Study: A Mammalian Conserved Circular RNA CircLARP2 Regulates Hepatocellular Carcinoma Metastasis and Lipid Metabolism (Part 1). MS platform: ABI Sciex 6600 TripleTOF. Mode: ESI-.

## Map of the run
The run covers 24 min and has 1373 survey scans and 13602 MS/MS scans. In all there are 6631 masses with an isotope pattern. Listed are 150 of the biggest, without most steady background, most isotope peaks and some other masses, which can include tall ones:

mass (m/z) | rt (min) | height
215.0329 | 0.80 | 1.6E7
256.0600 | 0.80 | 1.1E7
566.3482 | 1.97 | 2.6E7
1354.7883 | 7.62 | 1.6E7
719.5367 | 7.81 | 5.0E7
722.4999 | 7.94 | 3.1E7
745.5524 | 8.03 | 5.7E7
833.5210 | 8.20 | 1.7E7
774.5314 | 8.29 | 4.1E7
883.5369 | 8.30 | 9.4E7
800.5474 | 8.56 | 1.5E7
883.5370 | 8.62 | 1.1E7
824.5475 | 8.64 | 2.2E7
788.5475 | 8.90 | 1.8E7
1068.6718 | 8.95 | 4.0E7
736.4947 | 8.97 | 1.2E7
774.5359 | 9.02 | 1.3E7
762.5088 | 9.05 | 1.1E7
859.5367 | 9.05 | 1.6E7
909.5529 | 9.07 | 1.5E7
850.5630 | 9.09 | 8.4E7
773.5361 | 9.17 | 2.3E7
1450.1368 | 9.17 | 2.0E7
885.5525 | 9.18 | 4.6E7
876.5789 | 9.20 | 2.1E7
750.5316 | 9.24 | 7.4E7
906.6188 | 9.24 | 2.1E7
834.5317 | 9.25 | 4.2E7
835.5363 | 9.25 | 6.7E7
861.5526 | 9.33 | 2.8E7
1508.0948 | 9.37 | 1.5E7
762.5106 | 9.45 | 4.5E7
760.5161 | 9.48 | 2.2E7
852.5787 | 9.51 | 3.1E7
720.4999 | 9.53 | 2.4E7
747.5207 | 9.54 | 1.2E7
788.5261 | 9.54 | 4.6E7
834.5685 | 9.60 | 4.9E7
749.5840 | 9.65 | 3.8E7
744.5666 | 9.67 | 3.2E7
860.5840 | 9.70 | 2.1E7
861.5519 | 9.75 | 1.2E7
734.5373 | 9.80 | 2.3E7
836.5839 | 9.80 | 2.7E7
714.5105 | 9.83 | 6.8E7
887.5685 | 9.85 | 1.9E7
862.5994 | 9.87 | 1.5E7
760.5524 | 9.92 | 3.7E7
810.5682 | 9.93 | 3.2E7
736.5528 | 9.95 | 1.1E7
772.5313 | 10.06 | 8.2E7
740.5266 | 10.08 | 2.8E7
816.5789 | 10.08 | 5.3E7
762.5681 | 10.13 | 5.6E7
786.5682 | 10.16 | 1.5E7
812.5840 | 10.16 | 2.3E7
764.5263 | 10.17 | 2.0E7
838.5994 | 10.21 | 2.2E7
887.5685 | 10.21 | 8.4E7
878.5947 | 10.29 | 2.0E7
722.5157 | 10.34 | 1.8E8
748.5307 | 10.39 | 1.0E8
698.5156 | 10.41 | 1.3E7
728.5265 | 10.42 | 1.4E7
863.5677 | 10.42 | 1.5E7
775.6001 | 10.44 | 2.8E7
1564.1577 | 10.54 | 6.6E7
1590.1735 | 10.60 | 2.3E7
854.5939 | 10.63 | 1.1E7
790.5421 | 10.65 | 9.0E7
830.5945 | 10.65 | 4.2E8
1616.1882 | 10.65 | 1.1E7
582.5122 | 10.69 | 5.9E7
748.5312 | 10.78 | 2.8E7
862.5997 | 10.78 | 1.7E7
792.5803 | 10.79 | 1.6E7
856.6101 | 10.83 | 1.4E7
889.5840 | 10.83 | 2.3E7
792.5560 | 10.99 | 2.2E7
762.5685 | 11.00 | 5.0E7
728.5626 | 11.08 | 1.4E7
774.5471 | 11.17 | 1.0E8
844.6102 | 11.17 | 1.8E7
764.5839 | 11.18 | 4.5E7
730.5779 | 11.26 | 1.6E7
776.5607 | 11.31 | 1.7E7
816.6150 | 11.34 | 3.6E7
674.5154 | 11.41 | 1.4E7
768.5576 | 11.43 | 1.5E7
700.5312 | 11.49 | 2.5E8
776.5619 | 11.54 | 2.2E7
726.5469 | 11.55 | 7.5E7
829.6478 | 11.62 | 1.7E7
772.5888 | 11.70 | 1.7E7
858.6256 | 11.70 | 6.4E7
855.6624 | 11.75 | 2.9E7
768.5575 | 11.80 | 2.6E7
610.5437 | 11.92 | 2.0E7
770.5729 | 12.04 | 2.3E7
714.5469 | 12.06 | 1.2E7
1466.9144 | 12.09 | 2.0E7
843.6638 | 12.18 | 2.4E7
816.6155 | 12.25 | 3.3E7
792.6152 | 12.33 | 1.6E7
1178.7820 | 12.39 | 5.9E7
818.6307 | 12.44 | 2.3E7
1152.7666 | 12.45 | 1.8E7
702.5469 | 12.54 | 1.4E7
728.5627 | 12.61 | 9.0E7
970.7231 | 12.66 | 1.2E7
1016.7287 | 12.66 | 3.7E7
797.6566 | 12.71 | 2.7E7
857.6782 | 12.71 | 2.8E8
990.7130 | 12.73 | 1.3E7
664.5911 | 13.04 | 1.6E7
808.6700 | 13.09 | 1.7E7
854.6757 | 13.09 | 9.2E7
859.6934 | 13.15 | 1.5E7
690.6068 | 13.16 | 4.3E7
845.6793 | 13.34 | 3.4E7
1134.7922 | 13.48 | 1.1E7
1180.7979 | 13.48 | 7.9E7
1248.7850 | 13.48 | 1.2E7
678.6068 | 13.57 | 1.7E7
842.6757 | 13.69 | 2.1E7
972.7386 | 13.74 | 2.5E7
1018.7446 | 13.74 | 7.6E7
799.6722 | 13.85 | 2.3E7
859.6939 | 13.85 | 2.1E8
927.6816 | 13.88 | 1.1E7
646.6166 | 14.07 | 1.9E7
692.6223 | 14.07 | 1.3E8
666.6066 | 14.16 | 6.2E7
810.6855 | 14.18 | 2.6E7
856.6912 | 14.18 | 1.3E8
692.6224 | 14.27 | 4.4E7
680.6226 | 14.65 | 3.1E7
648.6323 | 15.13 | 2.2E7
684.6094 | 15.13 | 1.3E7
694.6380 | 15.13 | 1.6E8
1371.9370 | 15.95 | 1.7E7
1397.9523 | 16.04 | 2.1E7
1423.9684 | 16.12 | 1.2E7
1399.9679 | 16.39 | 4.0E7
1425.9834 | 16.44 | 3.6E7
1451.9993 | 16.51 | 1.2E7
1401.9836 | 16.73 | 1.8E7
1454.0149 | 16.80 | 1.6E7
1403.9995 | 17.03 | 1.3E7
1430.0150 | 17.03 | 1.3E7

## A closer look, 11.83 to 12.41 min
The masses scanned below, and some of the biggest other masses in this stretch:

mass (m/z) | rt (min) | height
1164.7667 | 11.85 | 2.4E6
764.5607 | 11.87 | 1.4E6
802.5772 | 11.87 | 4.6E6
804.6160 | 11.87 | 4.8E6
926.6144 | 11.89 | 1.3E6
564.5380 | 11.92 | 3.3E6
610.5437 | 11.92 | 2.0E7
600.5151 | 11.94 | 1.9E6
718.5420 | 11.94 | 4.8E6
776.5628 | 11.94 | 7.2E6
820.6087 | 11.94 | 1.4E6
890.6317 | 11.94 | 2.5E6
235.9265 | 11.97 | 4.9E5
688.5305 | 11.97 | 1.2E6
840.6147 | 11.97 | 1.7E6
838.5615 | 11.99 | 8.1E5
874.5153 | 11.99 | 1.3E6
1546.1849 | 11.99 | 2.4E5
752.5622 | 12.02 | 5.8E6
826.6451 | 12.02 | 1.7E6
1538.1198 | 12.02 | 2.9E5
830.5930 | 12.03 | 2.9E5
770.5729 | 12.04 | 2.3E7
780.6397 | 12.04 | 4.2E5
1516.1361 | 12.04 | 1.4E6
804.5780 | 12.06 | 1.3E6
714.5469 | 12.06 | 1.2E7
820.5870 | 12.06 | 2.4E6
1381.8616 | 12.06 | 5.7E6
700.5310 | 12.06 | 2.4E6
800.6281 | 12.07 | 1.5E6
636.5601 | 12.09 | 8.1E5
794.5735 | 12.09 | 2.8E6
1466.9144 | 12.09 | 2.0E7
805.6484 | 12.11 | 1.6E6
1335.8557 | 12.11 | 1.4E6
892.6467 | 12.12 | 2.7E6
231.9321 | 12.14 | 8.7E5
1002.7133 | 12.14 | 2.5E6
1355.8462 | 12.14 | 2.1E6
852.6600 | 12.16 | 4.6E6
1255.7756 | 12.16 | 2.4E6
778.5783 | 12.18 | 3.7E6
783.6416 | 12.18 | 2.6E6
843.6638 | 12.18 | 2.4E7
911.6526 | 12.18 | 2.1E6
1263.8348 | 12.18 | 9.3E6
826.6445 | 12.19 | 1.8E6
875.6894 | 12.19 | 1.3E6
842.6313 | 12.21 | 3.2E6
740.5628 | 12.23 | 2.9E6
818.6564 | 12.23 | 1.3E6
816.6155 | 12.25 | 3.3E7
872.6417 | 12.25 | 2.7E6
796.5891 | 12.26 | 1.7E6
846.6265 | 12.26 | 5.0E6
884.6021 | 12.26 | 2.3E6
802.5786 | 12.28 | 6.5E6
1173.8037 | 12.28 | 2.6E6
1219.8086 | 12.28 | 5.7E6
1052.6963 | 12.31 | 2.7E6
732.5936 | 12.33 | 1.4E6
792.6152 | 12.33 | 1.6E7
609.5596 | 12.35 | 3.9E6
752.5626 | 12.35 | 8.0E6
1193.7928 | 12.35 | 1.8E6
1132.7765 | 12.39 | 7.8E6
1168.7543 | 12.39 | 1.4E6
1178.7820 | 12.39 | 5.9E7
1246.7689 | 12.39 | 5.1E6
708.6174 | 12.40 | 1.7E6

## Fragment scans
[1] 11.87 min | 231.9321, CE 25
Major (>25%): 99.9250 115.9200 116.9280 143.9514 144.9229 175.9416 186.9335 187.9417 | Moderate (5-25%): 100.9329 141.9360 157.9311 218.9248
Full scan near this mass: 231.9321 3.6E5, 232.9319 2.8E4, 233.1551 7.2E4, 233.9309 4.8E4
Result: Likely inorganic or metal-containing ion. Estimated probability 0.80.

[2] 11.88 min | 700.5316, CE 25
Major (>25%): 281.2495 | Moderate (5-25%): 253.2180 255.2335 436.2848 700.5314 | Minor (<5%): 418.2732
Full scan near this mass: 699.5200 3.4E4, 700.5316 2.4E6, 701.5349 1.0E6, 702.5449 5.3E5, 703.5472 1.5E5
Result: C39H75NO7P-; most likely C39H76NO7P as [M-H]-. No structure assigned. Estimated probability 0.99. Class: Glycerophospholipids.
Peak assignments:
  m/z 700.5314 precursor
  m/z 436.2848 C21H43NO6P-
  m/z 281.2495 C18H33O2-
  m/z 255.2335 C16H31O2-
  m/z 253.2180 C16H29O2-

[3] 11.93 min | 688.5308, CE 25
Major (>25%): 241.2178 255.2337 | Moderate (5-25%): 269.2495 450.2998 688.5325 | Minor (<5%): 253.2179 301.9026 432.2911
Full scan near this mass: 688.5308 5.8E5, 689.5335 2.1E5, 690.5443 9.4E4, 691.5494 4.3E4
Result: [M-H]- of PE O-33:1, C38H76NO7P. Estimated probability 0.92.
Peak assignments:
  m/z 688.5325 precursor
  m/z 450.2998 C22H45NO6P-
  m/z 269.2495 C17H33O2-
  m/z 255.2337 C16H31O2-
  m/z 241.2178 C15H29O2-

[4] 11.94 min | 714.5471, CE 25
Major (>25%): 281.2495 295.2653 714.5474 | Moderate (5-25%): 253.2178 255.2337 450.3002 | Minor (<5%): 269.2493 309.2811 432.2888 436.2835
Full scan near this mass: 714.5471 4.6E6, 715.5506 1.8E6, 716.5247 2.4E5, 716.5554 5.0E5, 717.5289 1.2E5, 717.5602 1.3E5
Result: The ion is C40H77NO7P-. Estimated probability 1.00. Class: Glycerophospholipids.
Peak assignments:
  m/z 714.5474 precursor
  m/z 450.3002 C22H45NO6P-
  m/z 295.2653 C19H35O2-
  m/z 281.2495 C18H33O2-
  m/z 255.2337 C16H31O2-
  m/z 253.2178 C16H29O2-

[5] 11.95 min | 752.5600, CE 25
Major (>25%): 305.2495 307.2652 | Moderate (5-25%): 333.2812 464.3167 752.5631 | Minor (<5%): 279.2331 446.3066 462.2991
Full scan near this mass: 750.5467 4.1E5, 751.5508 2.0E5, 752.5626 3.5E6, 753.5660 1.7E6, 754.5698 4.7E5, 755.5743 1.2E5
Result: The ion is C43H79NO7P-. Estimated probability 0.99. Class: Glycerophospholipids.
Peak assignments:
  m/z 752.5631 precursor
  m/z 464.3167 C23H47NO6P-
  m/z 462.2991 C23H45NO6P-
  m/z 333.2812 C22H37O2-
  m/z 307.2652 C20H35O2-
  m/z 305.2495 C20H33O2-

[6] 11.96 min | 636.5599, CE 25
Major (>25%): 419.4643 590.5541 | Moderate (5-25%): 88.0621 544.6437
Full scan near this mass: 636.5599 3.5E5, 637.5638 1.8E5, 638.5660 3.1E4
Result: The ion is C39H74NO5-. Estimated probability 0.98.
Peak assignments:
  m/z 590.5541 C38H72NO3- (loss of CH2O2)
  m/z 419.4643 C30H59-

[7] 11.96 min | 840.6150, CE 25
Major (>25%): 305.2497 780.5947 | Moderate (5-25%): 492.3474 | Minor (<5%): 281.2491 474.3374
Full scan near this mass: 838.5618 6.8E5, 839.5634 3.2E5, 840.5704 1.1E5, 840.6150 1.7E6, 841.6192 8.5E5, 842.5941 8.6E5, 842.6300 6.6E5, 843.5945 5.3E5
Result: C47H87NO9P-; most likely C46H86NO7P as [M+HCOO]-. No structure assigned. Estimated probability 0.72. Class: Glycerophospholipids.
Peak assignments:
  m/z 780.5947 C45H83NO7P- (loss of C2H4O2)
  m/z 492.3474 C25H51NO6P-
  m/z 305.2497 C20H33O2-

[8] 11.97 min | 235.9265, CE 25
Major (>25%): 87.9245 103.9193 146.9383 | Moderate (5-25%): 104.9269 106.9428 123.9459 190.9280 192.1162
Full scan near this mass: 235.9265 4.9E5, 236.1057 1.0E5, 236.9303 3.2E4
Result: Likely inorganic or metal-containing ion. Estimated probability 0.80.

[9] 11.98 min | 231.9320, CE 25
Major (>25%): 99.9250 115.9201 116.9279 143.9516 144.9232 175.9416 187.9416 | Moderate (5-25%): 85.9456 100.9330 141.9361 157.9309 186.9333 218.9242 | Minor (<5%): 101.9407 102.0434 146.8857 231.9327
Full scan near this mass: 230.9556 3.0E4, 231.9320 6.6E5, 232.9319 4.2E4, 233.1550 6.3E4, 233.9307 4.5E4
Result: Likely inorganic or metal-containing ion. Estimated probability 0.80.

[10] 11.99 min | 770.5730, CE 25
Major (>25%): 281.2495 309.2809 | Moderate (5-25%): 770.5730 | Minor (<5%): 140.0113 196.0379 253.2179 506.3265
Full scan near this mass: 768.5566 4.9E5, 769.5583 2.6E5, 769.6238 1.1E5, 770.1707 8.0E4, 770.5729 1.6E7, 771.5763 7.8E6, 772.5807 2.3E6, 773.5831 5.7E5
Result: Lipid: PE 18:1_20:1 (C43H82NO8P, [M-H]-).
Peak assignments:
  m/z 770.5730 precursor
  m/z 506.3265 C25H49NO7P-
  m/z 309.2809 C20H37O2-
  m/z 281.2495 C18H33O2-

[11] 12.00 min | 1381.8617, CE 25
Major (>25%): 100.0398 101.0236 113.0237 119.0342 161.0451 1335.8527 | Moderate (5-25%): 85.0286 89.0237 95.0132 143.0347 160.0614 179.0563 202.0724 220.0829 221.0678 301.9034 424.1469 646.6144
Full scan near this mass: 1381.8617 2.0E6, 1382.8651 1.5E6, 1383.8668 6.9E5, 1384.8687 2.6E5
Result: The ion is C69H125N2O25-. Estimated probability 0.95. Class: Sphingolipids.
Peak assignments:
  m/z 1335.8527 C68H123N2O23- (loss of CH2O2)
  m/z 424.1469 C16H26NO12-
  m/z 221.0678 C8H13O7-
  m/z 220.0829 C8H14NO6-
  m/z 202.0724 C8H12NO5-
  m/z 179.0563 C6H11O6-
  m/z 161.0451 C6H9O5-
  m/z 160.0614 C6H10NO4-
  m/z 143.0347 C6H7O4-
  m/z 100.0398 C4H6NO2-
  m/z 95.0132 C5H3O2-

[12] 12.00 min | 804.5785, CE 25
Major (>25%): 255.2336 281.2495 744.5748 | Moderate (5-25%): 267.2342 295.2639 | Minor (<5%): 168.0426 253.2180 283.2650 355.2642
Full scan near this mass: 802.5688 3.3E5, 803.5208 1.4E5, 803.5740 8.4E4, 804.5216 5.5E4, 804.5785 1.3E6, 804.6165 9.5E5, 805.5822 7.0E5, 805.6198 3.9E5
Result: [M+HCOO]- of PC 34:1, C42H82NO8P. Estimated probability 0.97.
Peak assignments:
  m/z 281.2495 C18H33O2-
  m/z 267.2342 C17H31O2-
  m/z 255.2336 C16H31O2-

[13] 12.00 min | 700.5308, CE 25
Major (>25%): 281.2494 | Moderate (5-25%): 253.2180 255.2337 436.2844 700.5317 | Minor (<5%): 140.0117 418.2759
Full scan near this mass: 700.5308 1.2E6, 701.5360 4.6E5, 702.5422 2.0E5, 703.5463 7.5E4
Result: C39H75NO7P-; most likely C39H76NO7P as [M-H]-. No structure assigned. Estimated probability 0.99. Class: Glycerophospholipids.
Peak assignments:
  m/z 700.5317 precursor
  m/z 436.2844 C21H43NO6P-
  m/z 281.2494 C18H33O2-
  m/z 255.2337 C16H31O2-
  m/z 253.2180 C16H29O2-

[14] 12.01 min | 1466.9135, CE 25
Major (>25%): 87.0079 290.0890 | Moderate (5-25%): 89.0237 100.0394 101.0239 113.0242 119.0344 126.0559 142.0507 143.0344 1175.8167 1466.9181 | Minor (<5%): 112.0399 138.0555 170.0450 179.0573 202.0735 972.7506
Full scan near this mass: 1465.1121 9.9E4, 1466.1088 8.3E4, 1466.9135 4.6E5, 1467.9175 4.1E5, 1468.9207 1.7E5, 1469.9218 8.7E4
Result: Tentatively GM2 d20:1/22:0, CCCCCCCCCCCCCCCC=CC(O)C(COC1OC(CO)C(OC2OC(CO)C(OC3OC(CO)C(O)C(O)C3NC(C)=O)C(OC3(C(=O)O)CC(O)C(NC(C)=O)C(C(O)C(O)CO)O3)C2O)C(O)C1O)NC(=O)CCCCCCCCCCCCCCCCCCCCC or a related isomer (C73H133N3O26, [M-H]-). Estimated probability 0.52. Class: Sphingolipids.
Peak assignments:
  m/z 1466.9181 precursor
  m/z 1175.8167 C62H115N2O18-
  m/z 972.7506 C53H102N3O12-
  m/z 290.0890 C11H16NO8-
  m/z 202.0735 C8H12NO5-
  m/z 179.0573 C6H11O6-
  m/z 142.0507 C6H8NO3-
  m/z 138.0555 C7H8NO2-
  m/z 126.0559 C6H8NO2-
  m/z 119.0344 C4H7O4-
  m/z 113.0242 C5H5O3-
  m/z 112.0399 C5H6NO2-
  m/z 101.0239 C4H5O3-

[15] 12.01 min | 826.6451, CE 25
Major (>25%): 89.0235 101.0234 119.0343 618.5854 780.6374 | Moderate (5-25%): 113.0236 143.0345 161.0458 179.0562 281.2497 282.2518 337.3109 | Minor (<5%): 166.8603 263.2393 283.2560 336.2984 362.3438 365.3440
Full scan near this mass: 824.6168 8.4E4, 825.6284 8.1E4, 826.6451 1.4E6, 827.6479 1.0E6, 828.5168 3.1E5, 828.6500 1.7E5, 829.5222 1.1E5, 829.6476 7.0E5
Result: The ion is C47H88NO10-. Estimated probability 0.97.
Peak assignments:
  m/z 780.6374 C46H86NO8- (loss of CH2O2)
  m/z 618.5854 C40H76NO3-
  m/z 365.3440 C24H45O2-
  m/z 281.2497 C18H33O2-
  m/z 263.2393 C18H31O-
  m/z 179.0562 C6H11O6-
  m/z 161.0458 C6H9O5-
  m/z 143.0345 C6H7O4-

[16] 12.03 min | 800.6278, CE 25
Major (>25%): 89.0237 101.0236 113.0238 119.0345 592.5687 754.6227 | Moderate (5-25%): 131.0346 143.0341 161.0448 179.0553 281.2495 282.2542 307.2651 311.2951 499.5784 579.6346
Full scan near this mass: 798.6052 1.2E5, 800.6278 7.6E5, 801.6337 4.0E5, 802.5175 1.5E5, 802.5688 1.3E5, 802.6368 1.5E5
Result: The ion is C45H86NO10-. Estimated probability 0.99.
Peak assignments:
  m/z 754.6227 C44H84NO8- (loss of CH2O2)
  m/z 592.5687 C38H74NO3-
  m/z 307.2651 C20H35O2-
  m/z 281.2495 C18H33O2-
  m/z 131.0346 C5H7O4-
  m/z 119.0345 C4H7O4-
  m/z 113.0238 C5H5O3-

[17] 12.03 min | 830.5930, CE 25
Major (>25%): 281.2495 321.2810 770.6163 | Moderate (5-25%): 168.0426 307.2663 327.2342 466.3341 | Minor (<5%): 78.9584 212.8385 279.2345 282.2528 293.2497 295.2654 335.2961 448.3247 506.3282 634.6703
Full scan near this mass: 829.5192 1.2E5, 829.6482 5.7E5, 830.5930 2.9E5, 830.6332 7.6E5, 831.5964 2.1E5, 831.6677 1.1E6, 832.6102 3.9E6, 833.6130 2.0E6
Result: C45H85NO10P-; most likely C44H84NO8P as [M+HCOO]-. No structure assigned. Estimated probability 0.74. The spectrum may be mixed.
Peak assignments:
  m/z 327.2342 C22H31O2-
  m/z 321.2810 C21H37O2-
  m/z 281.2495 C18H33O2-
  m/z 279.2345 C18H31O2-
  m/z 168.0426 C4H11NO4P-

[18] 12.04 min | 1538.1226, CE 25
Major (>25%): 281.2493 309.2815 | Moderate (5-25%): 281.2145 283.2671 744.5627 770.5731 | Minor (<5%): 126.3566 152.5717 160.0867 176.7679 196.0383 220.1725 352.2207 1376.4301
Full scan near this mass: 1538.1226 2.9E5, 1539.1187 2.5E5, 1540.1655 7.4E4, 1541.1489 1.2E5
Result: The ion is C86H159N2O16P2-. Estimated probability 0.96. Class: Glycerophospholipids. Another ion of the same compound would help confirm this.
Peak assignments:
  m/z 309.2815 C20H37O2-
  m/z 281.2493 C18H33O2-
  m/z 196.0383 C5H11NO5P-

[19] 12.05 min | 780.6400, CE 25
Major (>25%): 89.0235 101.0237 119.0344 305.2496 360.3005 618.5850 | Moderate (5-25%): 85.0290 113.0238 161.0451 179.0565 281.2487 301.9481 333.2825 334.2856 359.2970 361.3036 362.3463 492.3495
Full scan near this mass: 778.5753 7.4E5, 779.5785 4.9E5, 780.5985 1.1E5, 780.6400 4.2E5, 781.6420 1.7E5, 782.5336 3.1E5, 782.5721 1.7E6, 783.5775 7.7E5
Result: Appears at about the same time as scan 15, whose fragments include this mass, so it may be a piece formed before the scan. Without that clue: C46H86NO8-; most likely C46H87NO8 as [M-H]-. No structure assigned. This scan alone may not settle the call. Estimated probability 0.86.
Peak assignments:
  m/z 618.5850 C40H76NO3- (loss of C6H10O5)
  m/z 359.2970 C24H39O2-
  m/z 305.2496 C20H33O2-
  m/z 281.2487 C18H33O2-
  m/z 179.0565 C6H11O6-
  m/z 161.0451 C6H9O5-
  m/z 119.0344 C4H7O4-
  m/z 113.0238 C5H5O3-
  m/z 85.0290 C4H5O2-

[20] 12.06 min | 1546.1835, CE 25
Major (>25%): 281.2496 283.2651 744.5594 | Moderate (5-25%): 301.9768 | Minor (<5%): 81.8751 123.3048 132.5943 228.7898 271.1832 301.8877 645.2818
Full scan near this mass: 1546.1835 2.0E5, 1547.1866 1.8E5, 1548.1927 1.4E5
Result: Best ion formula, uncertain: C86H167N2O16P2-. Another ion of the same compound would help confirm this. Estimated probability 0.58.
Peak assignments:
  m/z 283.2651 C18H35O2-
  m/z 281.2496 C18H33O2-

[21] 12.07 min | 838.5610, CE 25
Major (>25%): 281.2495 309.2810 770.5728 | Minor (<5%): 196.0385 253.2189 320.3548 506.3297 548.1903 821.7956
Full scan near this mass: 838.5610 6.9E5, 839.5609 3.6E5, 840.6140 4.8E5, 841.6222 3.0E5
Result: Elutes with scan 10, and the two masses fit one molecule, C43H82NO8P, as [M-H]- there and [M-H+HCOONa]- here. The ion is then C44H82NNaO10P-.
Peak assignments:
  m/z 770.5728 C43H81NO8P- (loss of CHNaO2)
  m/z 309.2810 C20H37O2-
  m/z 281.2495 C18H33O2-

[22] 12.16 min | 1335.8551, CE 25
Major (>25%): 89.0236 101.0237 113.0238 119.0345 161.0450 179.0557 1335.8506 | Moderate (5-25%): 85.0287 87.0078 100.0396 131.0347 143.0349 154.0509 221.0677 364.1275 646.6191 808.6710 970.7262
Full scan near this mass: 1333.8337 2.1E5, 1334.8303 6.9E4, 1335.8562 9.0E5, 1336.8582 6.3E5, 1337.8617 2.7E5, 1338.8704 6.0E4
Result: Best ion formula, uncertain: C68H123N2O23-. Estimated probability 0.86.
Peak assignments:
  m/z 1335.8506 precursor
  m/z 970.7262 C57H98N2O10-•
  m/z 364.1275 C29H16-•
  m/z 221.0677 C8H13O7-
  m/z 179.0557 C6H11O6-
  m/z 161.0450 C6H9O5-
  m/z 154.0509 C7H8NO3-
  m/z 143.0349 C6H7O4-
  m/z 131.0347 C5H7O4-
  m/z 119.0345 C4H7O4-
  m/z 113.0238 C5H5O3-

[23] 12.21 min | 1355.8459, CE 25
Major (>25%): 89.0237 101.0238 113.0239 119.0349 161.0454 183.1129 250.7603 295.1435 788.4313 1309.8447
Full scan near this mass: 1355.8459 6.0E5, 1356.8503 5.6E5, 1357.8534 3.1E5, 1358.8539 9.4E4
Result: Best ion formula, uncertain: C67H123N2O25-. Estimated probability 0.72.
Peak assignments:
  m/z 295.1435 C15H21NO5-•
  m/z 161.0454 C6H9O5-
  m/z 119.0349 C4H7O4-
  m/z 113.0239 C5H5O3-
  m/z 101.0238 C4H5O3-
  m/z 89.0237 C3H5O3-

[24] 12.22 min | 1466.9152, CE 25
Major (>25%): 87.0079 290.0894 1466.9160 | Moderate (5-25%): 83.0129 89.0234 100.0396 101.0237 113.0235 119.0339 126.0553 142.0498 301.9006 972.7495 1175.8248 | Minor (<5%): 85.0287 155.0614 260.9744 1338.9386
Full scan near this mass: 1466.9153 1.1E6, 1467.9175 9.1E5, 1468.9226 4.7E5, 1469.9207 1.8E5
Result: Tentatively GM2 d20:1/22:0, CCCCCCCCCCCCCCCC=CC(O)C(COC1OC(CO)C(OC2OC(CO)C(OC3OC(CO)C(O)C(O)C3NC(C)=O)C(OC3(C(=O)O)CC(O)C(NC(C)=O)C(C(O)C(O)CO)O3)C2O)C(O)C1O)NC(=O)CCCCCCCCCCCCCCCCCCCCC or a related isomer (C73H133N3O26, [M-H]-). Estimated probability 0.52. Class: Sphingolipids.
Peak assignments:
  m/z 1466.9160 precursor
  m/z 972.7495 C53H102N3O12-
  m/z 290.0894 C11H16NO8-
  m/z 113.0235 C3H3N3O2-•

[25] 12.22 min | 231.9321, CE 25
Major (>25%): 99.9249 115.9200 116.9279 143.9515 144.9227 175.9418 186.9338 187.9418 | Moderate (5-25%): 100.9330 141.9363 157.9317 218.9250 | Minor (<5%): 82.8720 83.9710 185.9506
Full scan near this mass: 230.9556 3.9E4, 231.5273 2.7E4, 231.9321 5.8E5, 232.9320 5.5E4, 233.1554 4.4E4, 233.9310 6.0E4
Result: Likely inorganic or metal-containing ion. Estimated probability 0.80.

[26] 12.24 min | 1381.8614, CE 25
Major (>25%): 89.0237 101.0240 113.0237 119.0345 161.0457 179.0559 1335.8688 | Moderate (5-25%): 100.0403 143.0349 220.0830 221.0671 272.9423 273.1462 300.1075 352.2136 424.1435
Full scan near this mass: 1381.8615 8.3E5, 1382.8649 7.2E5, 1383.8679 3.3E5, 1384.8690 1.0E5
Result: The ion is C69H125N2O25-. Estimated probability 0.95. Class: Sphingolipids.
Peak assignments:
  m/z 352.2136 C19H30NO5-
  m/z 273.1462 C12H21N2O5-
  m/z 221.0671 C8H13O7-
  m/z 220.0830 C8H14NO6-
  m/z 179.0559 C6H11O6-
  m/z 161.0457 C6H9O5-
  m/z 143.0349 C6H7O4-
  m/z 119.0345 C4H7O4-
  m/z 101.0240 C4H5O3-
  m/z 100.0403 C4H6NO2-
  m/z 89.0237 C3H5O3-

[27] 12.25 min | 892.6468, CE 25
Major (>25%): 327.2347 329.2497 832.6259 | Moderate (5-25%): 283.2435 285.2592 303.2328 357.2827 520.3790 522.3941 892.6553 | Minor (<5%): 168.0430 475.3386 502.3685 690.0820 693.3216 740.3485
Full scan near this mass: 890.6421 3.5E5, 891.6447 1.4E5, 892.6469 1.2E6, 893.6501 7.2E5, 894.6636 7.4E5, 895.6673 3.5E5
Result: A weak lead: PC O-42:6, C50H90NO7P, [M+HCOO]-. Estimated probability 0.57.
Peak assignments:
  m/z 892.6553 precursor
  m/z 832.6259 C49H87NO7P- (loss of C2H4O2)
  m/z 522.3941 C27H57NO6P-
  m/z 520.3790 C27H55NO6P-
  m/z 329.2497 C22H33O2-
  m/z 327.2347 C22H31O2-
  m/z 285.2592 C21H33-
  m/z 283.2435 C21H31-

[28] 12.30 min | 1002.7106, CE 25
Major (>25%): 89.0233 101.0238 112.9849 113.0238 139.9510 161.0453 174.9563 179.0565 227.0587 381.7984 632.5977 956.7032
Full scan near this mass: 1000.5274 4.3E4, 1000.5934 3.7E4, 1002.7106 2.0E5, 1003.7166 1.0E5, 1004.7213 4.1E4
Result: The ion is C54H100NO15-. This scan alone may not settle the call.

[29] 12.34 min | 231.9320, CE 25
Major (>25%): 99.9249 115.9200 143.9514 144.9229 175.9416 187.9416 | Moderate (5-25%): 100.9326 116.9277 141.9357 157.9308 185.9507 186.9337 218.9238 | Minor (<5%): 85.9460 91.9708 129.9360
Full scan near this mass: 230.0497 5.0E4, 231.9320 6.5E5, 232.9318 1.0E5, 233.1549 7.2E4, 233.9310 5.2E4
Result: Likely inorganic or metal-containing ion. Estimated probability 0.80.

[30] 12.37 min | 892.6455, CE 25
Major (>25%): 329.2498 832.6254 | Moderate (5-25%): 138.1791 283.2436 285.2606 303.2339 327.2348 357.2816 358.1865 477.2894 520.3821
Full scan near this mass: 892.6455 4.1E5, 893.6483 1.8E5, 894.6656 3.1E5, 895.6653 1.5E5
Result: A weak lead: PC O-42:6, C50H90NO7P, [M+HCOO]-. Estimated probability 0.57.
Peak assignments:
  m/z 832.6254 C49H87NO7P- (loss of C2H4O2)
  m/z 357.2816 C24H37O2-
  m/z 329.2498 C22H33O2-
  m/z 327.2348 C22H31O2-
  m/z 303.2339 C20H31O2-
  m/z 283.2436 C21H31-

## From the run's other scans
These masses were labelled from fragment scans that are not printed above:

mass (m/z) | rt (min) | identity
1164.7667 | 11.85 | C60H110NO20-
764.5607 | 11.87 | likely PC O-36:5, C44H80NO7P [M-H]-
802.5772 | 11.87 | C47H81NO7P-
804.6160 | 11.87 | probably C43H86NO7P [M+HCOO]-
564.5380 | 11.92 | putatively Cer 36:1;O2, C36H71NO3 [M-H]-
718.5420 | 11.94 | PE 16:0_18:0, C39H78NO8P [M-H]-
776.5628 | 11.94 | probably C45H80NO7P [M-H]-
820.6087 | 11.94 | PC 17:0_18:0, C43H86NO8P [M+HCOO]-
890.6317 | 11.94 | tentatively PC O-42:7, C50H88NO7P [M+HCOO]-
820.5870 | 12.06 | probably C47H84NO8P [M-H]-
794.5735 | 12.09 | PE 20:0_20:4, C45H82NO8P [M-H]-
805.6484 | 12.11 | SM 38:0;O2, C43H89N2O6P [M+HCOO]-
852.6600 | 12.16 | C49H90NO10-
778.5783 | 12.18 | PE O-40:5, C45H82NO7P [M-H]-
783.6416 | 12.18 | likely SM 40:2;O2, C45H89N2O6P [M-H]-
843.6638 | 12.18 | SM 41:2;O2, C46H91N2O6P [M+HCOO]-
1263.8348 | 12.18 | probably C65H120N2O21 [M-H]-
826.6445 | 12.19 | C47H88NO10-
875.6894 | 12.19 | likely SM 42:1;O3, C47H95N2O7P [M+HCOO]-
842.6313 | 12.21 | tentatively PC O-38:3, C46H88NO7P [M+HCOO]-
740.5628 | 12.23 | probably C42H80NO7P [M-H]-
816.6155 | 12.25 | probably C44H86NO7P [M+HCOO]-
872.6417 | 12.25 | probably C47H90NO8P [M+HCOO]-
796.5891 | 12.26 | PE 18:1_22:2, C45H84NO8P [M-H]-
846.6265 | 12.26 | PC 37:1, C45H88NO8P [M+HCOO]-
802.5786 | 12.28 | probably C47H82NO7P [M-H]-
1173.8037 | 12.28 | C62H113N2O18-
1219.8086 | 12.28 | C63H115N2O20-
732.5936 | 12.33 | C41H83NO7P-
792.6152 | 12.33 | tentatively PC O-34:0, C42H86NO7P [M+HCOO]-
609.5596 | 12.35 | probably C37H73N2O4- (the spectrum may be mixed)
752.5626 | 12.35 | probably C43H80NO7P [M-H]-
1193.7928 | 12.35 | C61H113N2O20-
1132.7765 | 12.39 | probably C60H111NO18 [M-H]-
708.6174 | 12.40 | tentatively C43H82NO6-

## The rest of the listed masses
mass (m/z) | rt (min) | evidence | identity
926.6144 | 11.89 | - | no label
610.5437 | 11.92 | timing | probably [M+HCOO]- of the molecule that gives 564.5380 (putatively Cer 36:1;O2)
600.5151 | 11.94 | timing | probably [M+Cl]- of the molecule that gives 564.5380 (putatively Cer 36:1;O2)
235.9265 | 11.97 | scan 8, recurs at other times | probably an inorganic or metal-containing ion (perhaps background, or a peak's tail)
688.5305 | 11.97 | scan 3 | PE O-33:1, C38H76NO7P [M-H]-
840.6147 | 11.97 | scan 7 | probably C46H86NO7P [M+HCOO]-
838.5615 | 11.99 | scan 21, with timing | probably [M-H+HCOONa]- of the molecule that gives 770.5729 (PE 18:1_20:1)
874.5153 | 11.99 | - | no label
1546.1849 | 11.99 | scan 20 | tentatively C86H167N2O16P2-
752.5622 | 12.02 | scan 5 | C43H79NO7P-
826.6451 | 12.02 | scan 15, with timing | probably [M+HCOO]- of the molecule that gives 780.6397 (C46H87NO8)
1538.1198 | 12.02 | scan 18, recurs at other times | probably C86H159N2O16P2- (perhaps background, or a peak's tail)
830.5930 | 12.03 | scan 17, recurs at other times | probably C44H84NO8P [M+HCOO]- (the spectrum may be mixed) (perhaps background, or a peak's tail)
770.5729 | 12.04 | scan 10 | PE 18:1_20:1, C43H82NO8P [M-H]-
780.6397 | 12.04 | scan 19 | probably C46H87NO8 [M-H]-
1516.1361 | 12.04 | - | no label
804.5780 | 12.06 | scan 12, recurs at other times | PC 34:1, C42H82NO8P [M+HCOO]- (perhaps background, or a peak's tail)
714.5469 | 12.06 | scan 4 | C40H77NO7P-
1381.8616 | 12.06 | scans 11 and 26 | C69H125N2O25-
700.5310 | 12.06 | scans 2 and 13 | probably C39H76NO7P [M-H]-
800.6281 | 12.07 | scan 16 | C45H86NO10-
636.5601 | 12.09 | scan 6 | C39H74NO5-
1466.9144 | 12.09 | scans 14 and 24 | tentatively GM2 d20:1/22:0 or an isomer, C73H133N3O26 [M-H]-
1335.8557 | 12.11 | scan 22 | tentatively C68H123N2O23-
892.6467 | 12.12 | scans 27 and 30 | tentatively PC O-42:6, C50H90NO7P [M+HCOO]-
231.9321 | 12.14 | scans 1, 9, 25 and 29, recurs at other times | probably an inorganic or metal-containing ion (perhaps background, or a peak's tail)
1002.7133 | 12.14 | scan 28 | probably C54H100NO15-
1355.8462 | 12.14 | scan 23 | tentatively C67H123N2O25-
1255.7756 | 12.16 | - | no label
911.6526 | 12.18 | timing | probably [M+HCOO+HCOONa]- of the molecule that gives 843.6638 (SM 41:2;O2)
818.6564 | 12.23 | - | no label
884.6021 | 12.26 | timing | probably [M+HCOO+HCOONa]- of the molecule that gives 816.6155 (C44H86NO7P)
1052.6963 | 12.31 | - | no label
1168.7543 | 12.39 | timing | probably [M+Cl]- of the molecule that gives 1132.7765 (C60H111NO18)
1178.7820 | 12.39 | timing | probably [M+HCOO]- of the molecule that gives 1132.7765 (C60H111NO18)
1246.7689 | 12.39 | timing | probably [M+CF3COO]- of the molecule that gives 1132.7765 (C60H111NO18)

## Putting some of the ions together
- At 11.92 min, 3 masses probably come from one molecule, putatively Cer 36:1;O2 (C36H71NO3): 564.5380 [M-H]-, 610.5437 [M+HCOO]- and 600.5151 [M+Cl]-.
- At 12.04 min, 2 masses probably come from one molecule, PE 18:1_20:1 (C43H82NO8P): 770.5729 [M-H]- and 838.5615 [M-H+HCOONa]-.
- At 12.04 min, 2 masses probably come from one molecule, C46H87NO8: 780.6397 [M-H]- and 826.6451 [M+HCOO]-.
- At 12.18 min, 2 masses probably come from one molecule, SM 41:2;O2 (C46H91N2O6P): 843.6638 [M+HCOO]- and 911.6526 [M+HCOO+HCOONa]-.
- At 12.25 min, 2 masses probably come from one molecule, C44H86NO7P: 816.6155 [M+HCOO]- and 884.6021 [M+HCOO+HCOONa]-.
- At 12.39 min, 4 masses probably come from one molecule, C60H111NO18: 1132.7765 [M-H]-, 1178.7820 [M+HCOO]-, 1168.7543 [M+Cl]- and 1246.7689 [M+CF3COO]-.